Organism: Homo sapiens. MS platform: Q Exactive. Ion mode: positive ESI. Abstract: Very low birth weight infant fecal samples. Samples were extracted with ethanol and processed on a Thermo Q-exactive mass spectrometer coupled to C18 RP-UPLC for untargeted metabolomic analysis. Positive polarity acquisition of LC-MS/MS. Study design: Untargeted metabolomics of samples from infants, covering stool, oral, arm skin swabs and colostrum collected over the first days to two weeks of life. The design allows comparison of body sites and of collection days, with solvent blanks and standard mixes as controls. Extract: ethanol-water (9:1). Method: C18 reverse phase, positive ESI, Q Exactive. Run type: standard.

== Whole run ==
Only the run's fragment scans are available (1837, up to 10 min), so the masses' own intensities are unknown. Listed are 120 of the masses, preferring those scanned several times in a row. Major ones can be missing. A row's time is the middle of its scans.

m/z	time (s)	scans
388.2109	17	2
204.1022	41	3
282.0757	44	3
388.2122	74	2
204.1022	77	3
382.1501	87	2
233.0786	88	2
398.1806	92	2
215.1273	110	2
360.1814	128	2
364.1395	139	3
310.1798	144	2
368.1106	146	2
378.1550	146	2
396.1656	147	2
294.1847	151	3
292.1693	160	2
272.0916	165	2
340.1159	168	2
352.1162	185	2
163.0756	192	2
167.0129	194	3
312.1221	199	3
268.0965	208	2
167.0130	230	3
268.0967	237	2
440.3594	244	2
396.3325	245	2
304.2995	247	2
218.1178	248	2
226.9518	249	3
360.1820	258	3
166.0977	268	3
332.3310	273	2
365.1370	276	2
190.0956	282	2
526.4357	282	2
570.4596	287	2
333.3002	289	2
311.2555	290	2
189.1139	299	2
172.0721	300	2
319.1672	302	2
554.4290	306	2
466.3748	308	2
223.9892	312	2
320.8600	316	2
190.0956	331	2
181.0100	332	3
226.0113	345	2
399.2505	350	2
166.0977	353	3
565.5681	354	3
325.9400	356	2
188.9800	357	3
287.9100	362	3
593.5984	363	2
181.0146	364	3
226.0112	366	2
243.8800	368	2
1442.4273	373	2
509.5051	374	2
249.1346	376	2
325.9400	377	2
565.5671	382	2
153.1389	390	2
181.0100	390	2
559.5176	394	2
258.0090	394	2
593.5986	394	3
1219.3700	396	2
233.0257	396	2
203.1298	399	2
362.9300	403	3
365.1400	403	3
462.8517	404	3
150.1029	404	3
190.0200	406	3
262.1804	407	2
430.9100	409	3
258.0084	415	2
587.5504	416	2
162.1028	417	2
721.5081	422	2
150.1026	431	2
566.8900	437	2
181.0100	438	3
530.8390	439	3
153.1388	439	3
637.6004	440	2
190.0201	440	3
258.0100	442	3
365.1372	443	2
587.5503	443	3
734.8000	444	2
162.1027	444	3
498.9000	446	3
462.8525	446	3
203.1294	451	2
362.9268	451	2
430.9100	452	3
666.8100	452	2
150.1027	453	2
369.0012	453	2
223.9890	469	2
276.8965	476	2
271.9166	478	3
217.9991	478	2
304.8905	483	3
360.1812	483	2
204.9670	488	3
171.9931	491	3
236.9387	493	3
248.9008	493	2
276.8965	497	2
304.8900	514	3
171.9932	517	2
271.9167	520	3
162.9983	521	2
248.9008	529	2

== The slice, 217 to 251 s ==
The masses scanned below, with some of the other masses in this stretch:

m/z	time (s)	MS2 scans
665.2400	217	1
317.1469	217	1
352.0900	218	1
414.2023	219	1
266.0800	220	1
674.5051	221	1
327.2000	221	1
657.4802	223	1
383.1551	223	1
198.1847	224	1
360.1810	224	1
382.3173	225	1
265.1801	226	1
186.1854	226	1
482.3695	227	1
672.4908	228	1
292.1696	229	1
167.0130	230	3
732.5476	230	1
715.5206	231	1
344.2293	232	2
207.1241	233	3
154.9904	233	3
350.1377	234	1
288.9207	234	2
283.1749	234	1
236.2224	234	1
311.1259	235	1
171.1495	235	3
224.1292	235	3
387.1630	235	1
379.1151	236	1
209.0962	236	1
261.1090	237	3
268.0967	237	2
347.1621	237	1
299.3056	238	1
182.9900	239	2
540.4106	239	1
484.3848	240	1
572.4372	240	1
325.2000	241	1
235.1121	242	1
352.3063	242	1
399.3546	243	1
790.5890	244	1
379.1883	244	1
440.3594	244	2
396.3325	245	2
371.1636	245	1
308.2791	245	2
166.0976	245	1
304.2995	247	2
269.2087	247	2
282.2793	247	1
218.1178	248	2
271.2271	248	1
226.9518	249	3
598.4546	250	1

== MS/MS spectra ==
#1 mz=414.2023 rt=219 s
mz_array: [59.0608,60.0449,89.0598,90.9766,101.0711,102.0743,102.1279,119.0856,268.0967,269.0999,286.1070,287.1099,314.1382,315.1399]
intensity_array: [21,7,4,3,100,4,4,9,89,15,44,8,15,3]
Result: Formula candidates: C22H28N3O5+, score 0.54. Top candidate: [M+H]+ of C22H27N3O5. Under C22H28N3O5+: fragment formulas: 314.1382 C18H20NO4+, 286.1070 C16H16NO4+, 268.0967 C16H14NO3+, 119.0856 C9H11+, 101.0711 C4H9N2O+, 60.0449 C2H6NO+, 59.0608 C2H7N2+.

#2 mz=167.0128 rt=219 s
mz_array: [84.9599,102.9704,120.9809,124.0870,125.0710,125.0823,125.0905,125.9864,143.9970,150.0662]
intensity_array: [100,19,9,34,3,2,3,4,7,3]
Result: Likely calcium adduct ion: CaC5H7N2O2+.

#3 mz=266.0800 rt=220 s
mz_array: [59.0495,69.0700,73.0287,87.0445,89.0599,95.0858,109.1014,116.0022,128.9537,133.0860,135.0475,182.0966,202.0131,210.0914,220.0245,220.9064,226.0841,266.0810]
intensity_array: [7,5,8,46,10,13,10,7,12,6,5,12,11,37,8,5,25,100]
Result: Tentative composition C16H12NO3+. A better scan would help confirm this.

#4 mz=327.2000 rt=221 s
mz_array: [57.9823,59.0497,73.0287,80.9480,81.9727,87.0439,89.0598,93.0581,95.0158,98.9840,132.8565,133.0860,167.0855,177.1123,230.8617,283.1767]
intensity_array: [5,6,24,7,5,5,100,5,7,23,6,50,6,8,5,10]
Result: Tentatively heptaethylene glycol, OCCOCCOCCOCCOCCOCCOCCO (C14H30O8, [M+H]+). Class: Organooxygen compounds.
Chance of each structure for C14H30O8 [M+H]+: heptaethylene glycol, OCCOCCOCCOCCOCCOCCOCCO (57%); not listed (43%)
Peak formulas, by exact mass: 59.0497 C3H7O+; 73.0287 C3H5O2+; 87.0439 C4H7O2+; 89.0598 C4H9O2+; 133.0860 C6H13O3+; 167.0855 C13H11+; 177.1123 C8H17O4+; 283.1767 C12H27O7+ (C2H4O lost)

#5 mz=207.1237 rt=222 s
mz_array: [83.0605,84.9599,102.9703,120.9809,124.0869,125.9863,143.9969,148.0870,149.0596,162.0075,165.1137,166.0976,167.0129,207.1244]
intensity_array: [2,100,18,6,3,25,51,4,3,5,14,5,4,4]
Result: Tentative composition C10H15N4O+. The call may need more than this one scan. Much of the strong signal is not assigned to this ion.

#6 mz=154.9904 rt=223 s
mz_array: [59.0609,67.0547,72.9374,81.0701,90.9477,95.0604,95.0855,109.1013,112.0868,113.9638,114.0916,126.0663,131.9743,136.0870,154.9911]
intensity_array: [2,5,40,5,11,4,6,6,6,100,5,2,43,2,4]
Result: Likely inorganic or metal-containing ion.

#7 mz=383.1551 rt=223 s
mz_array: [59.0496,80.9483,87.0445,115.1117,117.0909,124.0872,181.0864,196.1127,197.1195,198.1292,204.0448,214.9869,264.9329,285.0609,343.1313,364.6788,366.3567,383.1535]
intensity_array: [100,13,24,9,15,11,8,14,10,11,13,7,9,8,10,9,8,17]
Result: Neutral losses: C12H20O10 to 59.0496. Small ions: 87.0445 C4H7O2+, 59.0496 C3H7O+.

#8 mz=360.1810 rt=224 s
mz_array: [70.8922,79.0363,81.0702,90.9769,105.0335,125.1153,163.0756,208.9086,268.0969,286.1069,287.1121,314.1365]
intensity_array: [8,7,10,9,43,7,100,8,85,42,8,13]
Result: Tentative composition C20H26NO5+.
Peak formulas, by exact mass: 81.0702 C6H9+; 105.0335 C7H5O+; 163.0756 C10H11O2+; 286.1069 C16H16NO4+ (C4H10O lost)

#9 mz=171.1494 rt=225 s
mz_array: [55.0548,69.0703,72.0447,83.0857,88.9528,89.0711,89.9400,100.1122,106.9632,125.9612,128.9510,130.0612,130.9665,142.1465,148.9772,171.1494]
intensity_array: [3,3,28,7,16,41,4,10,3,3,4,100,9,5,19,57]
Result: Ion C9H19N2O+, likely [M+H]+ of C9H18N2O; structure open. Much of the strong signal is not assigned to this ion.

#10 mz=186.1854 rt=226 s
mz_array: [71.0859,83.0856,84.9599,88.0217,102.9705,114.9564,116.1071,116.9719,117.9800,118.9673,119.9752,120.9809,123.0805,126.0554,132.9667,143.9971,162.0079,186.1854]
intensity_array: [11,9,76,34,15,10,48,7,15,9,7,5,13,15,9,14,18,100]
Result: Ion C11H24NO+, likely [M+H]+ of C11H23NO; structure open. Much of the strong signal is not assigned to this ion.

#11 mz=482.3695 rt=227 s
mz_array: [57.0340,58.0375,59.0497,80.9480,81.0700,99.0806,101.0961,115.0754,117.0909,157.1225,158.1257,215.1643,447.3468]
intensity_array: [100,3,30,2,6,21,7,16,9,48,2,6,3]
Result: Ion C24H52NO8+, likely [M+NH4]+ of C24H48O8; structure open. Class: Organooxygen compounds.
Chance of each structure for C24H48O8 [M+NH4]+: C=CCOCC(C)OCC(C)OCC(C)OCC(C)OCC(C)OCC(C)OCC(C)O (in silico) (22%); not listed (78%)
Peak formulas, by exact mass: 57.0340 C3H5O+; 59.0497 C3H7O+; 81.0700 C6H9+; 99.0806 C6H11O+; 101.0961 C6H13O+; 115.0754 C6H11O2+; 117.0909 C6H13O2+; 157.1225 C9H17O2+; 215.1643 C12H23O3+

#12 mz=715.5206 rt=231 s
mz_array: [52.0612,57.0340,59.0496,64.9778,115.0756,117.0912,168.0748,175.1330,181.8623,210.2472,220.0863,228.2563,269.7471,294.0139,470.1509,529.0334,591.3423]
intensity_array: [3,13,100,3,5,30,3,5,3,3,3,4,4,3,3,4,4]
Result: [M+H]+ of C36H74O13, probably PPG (12), CC(O)COC(C)COC(C)COC(C)COC(C)COC(C)COC(C)COC(C)COC(C)COC(C)COC(C)COC(C)CO.
Chance of each structure for C36H74O13 [M+H]+: PPG (12), CC(O)COC(C)COC(C)COC(C)COC(C)COC(C)COC(C)COC(C)COC(C)COC(C)COC(C)COC(C)CO (86%); not listed (14%)
Peak formulas, by exact mass: 57.0340 C3H5O+; 59.0496 C3H7O+; 115.0756 C6H11O2+; 117.0912 C6H13O2+; 175.1330 C9H19O3+

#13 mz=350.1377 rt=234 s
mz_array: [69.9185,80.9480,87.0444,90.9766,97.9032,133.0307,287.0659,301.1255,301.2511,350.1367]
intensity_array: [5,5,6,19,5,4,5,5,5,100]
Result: Tentative composition C19H21NNaO4+. A better scan would help confirm this.

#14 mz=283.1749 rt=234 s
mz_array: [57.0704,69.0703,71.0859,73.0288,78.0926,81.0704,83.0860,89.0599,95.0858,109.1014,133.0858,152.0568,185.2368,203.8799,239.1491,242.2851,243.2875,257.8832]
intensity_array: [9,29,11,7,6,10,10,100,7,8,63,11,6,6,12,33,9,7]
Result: [M+H]+ of C12H26O7; probably Hexaethylene glycol, OCCOCCOCCOCCOCCOCCO or a near isomer. Class: Organooxygen compounds.
Chance of each structure for C12H26O7 [M+H]+: Hexaethylene glycol, OCCOCCOCCOCCOCCOCCO (43%); not listed (57%)
Peak formulas, by exact mass: 57.0704 C4H9+; 69.0703 C5H9+; 71.0859 C5H11+; 73.0288 C3H5O2+; 81.0704 C6H9+; 83.0860 C6H11+; 89.0599 C4H9O2+; 95.0858 C7H11+; 109.1014 C8H13+; 133.0858 C6H13O3+; 239.1491 C10H23O6+ (C2H4O lost)

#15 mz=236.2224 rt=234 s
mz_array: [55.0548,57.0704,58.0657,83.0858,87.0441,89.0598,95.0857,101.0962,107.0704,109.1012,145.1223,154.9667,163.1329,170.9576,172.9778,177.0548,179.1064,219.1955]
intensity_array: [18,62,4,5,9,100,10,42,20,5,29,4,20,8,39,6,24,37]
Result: [M+NH4]+ of C12H26O3, probably 1-[2-(2-butoxyethoxy)ethoxy]butane, CCCCOCCOCCOCCCC.
Chance of each structure for C12H26O3 [M+NH4]+: 1-[2-(2-butoxyethoxy)ethoxy]butane, CCCCOCCOCCOCCCC (74%); not listed (26%)
Peak formulas, by exact mass: 55.0548 C4H7+; 57.0704 C4H9+; 83.0858 C6H11+; 87.0441 C4H7O2+; 95.0857 C7H11+; 101.0962 C6H13O+; 107.0704 C4H11O3+; 109.1012 C8H13+; 163.1329 C8H19O3+ (C4H11N lost); 219.1955 C12H27O3+ (NH3 lost)

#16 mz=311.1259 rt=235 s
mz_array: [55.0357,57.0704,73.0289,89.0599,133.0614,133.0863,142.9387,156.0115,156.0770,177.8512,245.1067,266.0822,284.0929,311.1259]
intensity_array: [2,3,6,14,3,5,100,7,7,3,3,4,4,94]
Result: Tentative composition C19H19O4+. The call may need more than this one scan.

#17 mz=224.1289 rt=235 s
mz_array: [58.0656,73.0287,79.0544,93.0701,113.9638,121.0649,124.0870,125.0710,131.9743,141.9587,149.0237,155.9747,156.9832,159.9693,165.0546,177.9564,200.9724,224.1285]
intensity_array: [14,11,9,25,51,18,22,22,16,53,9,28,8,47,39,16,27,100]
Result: Tentative composition C12H18NO3+. Much of the strong signal is not assigned to this ion.

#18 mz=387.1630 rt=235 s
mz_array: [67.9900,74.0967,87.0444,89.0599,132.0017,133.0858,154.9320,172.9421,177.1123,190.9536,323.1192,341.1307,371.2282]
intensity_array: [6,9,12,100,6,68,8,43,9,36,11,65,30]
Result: Small ions: 89.0599 C4H9O2+, 87.0444 C4H7O2+, 74.0967 C4H12N+. Often a marker: 89.0599 (polyethylene glycol unit); isomers are possible.

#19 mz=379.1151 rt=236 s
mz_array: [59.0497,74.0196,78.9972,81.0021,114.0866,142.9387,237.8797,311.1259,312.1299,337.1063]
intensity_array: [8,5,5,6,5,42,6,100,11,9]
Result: Ion C20H20NaO6+, likely [M+Na]+ of C20H20O6; structure open. A better scan would help confirm this.
Peak formulas, by exact mass: 59.0497 C3H7O+

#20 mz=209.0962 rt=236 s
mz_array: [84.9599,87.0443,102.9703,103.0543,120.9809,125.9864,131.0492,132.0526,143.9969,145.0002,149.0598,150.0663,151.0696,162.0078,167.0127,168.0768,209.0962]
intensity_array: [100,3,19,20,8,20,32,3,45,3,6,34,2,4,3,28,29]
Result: Likely calcium adduct ion: CaC9H17N2O+.

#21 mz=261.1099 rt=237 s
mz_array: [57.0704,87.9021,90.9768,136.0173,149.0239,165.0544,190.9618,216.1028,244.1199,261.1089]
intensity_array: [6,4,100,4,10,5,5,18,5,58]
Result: Likely inorganic or metal-containing ion.

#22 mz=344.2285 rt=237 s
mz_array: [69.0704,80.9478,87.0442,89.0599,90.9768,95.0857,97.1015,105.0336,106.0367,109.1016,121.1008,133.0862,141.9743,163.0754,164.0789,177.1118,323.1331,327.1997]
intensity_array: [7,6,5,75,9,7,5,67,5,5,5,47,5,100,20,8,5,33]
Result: [M+NH4]+ of C14H30O8, probably heptaethylene glycol, OCCOCCOCCOCCOCCOCCOCCO. Class: Organooxygen compounds.
Chance of each structure for C14H30O8 [M+NH4]+: heptaethylene glycol, OCCOCCOCCOCCOCCOCCOCCO (87%); not listed (13%)
Peak formulas, by exact mass: 69.0704 C5H9+; 87.0442 C4H7O2+; 89.0599 C4H9O2+; 95.0857 C7H11+; 97.1015 C7H13+; 105.0336 C7H5O+; 109.1016 C8H13+; 121.1008 C9H13+; 133.0862 C6H13O3+; 163.0754 C10H11O2+; 177.1118 C8H17O4+; 327.1997 C14H31O8+ (NH3 lost)

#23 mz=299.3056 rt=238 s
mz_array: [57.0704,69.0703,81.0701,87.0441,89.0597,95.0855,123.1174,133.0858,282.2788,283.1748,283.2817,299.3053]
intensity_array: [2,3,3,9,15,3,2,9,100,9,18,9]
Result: Ion C18H39N2O+, likely [M+H]+ of C18H38N2O; structure open.
Chance of each structure for C18H38N2O [M+H]+: N-(2-aminoethyl)hexadecanamide, CCCCCCCCCCCCCCCC(=O)NCCN (27%); CCCCCCCCCCCCCCC(=O)NCCCN (in silico) (8%); not listed (65%)
Peak formulas, by exact mass: 282.2788 C18H36NO+ (NH3 lost); 299.3053 C18H39N2O+ (precursor)

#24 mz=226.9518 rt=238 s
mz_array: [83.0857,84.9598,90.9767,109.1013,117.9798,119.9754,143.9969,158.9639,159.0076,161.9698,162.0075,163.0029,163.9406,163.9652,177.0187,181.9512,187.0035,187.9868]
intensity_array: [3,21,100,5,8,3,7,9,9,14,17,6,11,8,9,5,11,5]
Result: Likely salt cluster ion.

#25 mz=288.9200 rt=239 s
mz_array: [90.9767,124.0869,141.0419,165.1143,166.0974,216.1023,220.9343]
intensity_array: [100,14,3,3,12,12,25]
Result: Likely inorganic or metal-containing ion.

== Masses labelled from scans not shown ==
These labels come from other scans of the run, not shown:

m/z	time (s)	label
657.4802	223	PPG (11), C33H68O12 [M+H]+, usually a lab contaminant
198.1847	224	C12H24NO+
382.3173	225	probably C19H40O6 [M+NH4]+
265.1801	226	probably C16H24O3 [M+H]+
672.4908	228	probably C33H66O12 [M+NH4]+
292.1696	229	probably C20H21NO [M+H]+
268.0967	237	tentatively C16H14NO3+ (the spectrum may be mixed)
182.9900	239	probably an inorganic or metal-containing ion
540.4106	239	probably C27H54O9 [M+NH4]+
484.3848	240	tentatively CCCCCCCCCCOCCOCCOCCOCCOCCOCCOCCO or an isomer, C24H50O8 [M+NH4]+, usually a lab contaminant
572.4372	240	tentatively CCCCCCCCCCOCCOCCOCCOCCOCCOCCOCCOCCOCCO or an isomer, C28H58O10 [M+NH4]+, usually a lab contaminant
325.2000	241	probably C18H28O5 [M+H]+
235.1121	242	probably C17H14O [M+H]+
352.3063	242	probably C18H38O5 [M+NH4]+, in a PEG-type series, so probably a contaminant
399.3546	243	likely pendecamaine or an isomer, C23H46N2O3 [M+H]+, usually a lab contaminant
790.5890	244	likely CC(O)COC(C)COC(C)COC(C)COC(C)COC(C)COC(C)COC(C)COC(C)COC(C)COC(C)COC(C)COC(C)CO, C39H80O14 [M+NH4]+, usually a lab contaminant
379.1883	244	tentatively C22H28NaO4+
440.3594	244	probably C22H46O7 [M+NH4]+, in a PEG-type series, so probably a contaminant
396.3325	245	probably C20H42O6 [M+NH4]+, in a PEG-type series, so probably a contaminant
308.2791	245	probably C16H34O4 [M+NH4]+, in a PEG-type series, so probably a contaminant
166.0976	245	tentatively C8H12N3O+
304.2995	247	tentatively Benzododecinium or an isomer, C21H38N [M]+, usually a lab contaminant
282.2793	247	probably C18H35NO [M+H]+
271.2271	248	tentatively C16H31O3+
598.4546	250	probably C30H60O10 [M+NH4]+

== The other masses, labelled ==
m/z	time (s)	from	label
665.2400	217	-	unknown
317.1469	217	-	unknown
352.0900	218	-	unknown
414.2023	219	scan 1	unknown
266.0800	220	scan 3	tentatively C16H12NO3+
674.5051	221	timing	probably [M+NH4]+ of the molecule that gives 657.4802 (PPG (11)), usually a lab contaminant
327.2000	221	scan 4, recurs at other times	tentatively heptaethylene glycol, C14H30O8 [M+H]+, usually a lab contaminant (perhaps background, or a peak's tail)
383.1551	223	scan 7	unknown
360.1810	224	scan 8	tentatively C20H26NO5+
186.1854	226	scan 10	probably C11H23NO [M+H]+ (the spectrum may be mixed)
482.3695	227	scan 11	probably C24H48O8 [M+NH4]+
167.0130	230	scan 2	probably a calcium adduct ion
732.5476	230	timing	probably [M+NH4]+ of the molecule that gives 715.5206 (likely PPG (12)), usually a lab contaminant
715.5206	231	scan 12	likely PPG (12), C36H74O13 [M+H]+, usually a lab contaminant
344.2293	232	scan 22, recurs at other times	likely heptaethylene glycol, C14H30O8 [M+NH4]+, usually a lab contaminant (perhaps background, or a peak's tail)
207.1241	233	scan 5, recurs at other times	tentatively C10H15N4O+ (the spectrum may be mixed) (perhaps background, or a peak's tail)
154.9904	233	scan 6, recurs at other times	probably an inorganic or metal-containing ion (perhaps background, or a peak's tail)
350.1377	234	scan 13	tentatively C19H21NNaO4+
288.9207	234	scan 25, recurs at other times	probably an inorganic or metal-containing ion (perhaps background, or a peak's tail)
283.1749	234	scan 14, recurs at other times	likely Hexaethylene glycol or an isomer, C12H26O7 [M+H]+, usually a lab contaminant (perhaps background, or a peak's tail)
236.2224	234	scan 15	likely 1-[2-(2-butoxyethoxy)ethoxy]butane, C12H26O3 [M+NH4]+, usually a lab contaminant
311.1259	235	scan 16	tentatively C19H19O4+
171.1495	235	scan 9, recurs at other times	probably C9H18N2O [M+H]+ (the spectrum may be mixed) (perhaps background, or a peak's tail)
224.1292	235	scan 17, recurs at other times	tentatively C12H18NO3+ (the spectrum may be mixed) (perhaps background, or a peak's tail)
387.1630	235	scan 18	unknown
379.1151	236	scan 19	probably C20H20O6 [M+Na]+
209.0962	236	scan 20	probably a calcium adduct ion
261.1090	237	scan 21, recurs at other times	probably an inorganic or metal-containing ion (perhaps background, or a peak's tail)
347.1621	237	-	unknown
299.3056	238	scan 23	probably C18H38N2O [M+H]+
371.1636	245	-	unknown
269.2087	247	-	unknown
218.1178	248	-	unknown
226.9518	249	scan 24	probably a salt cluster ion

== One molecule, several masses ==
- At 223 s, 2 masses probably come from one molecule, PPG (11) (C33H68O12), usually a lab contaminant: 657.4802 [M+H]+ and 674.5051 [M+NH4]+.
- At 231 s, 2 masses probably come from one molecule, likely PPG (12) (C36H74O13), usually a lab contaminant: 715.5206 [M+H]+ and 732.5476 [M+NH4]+.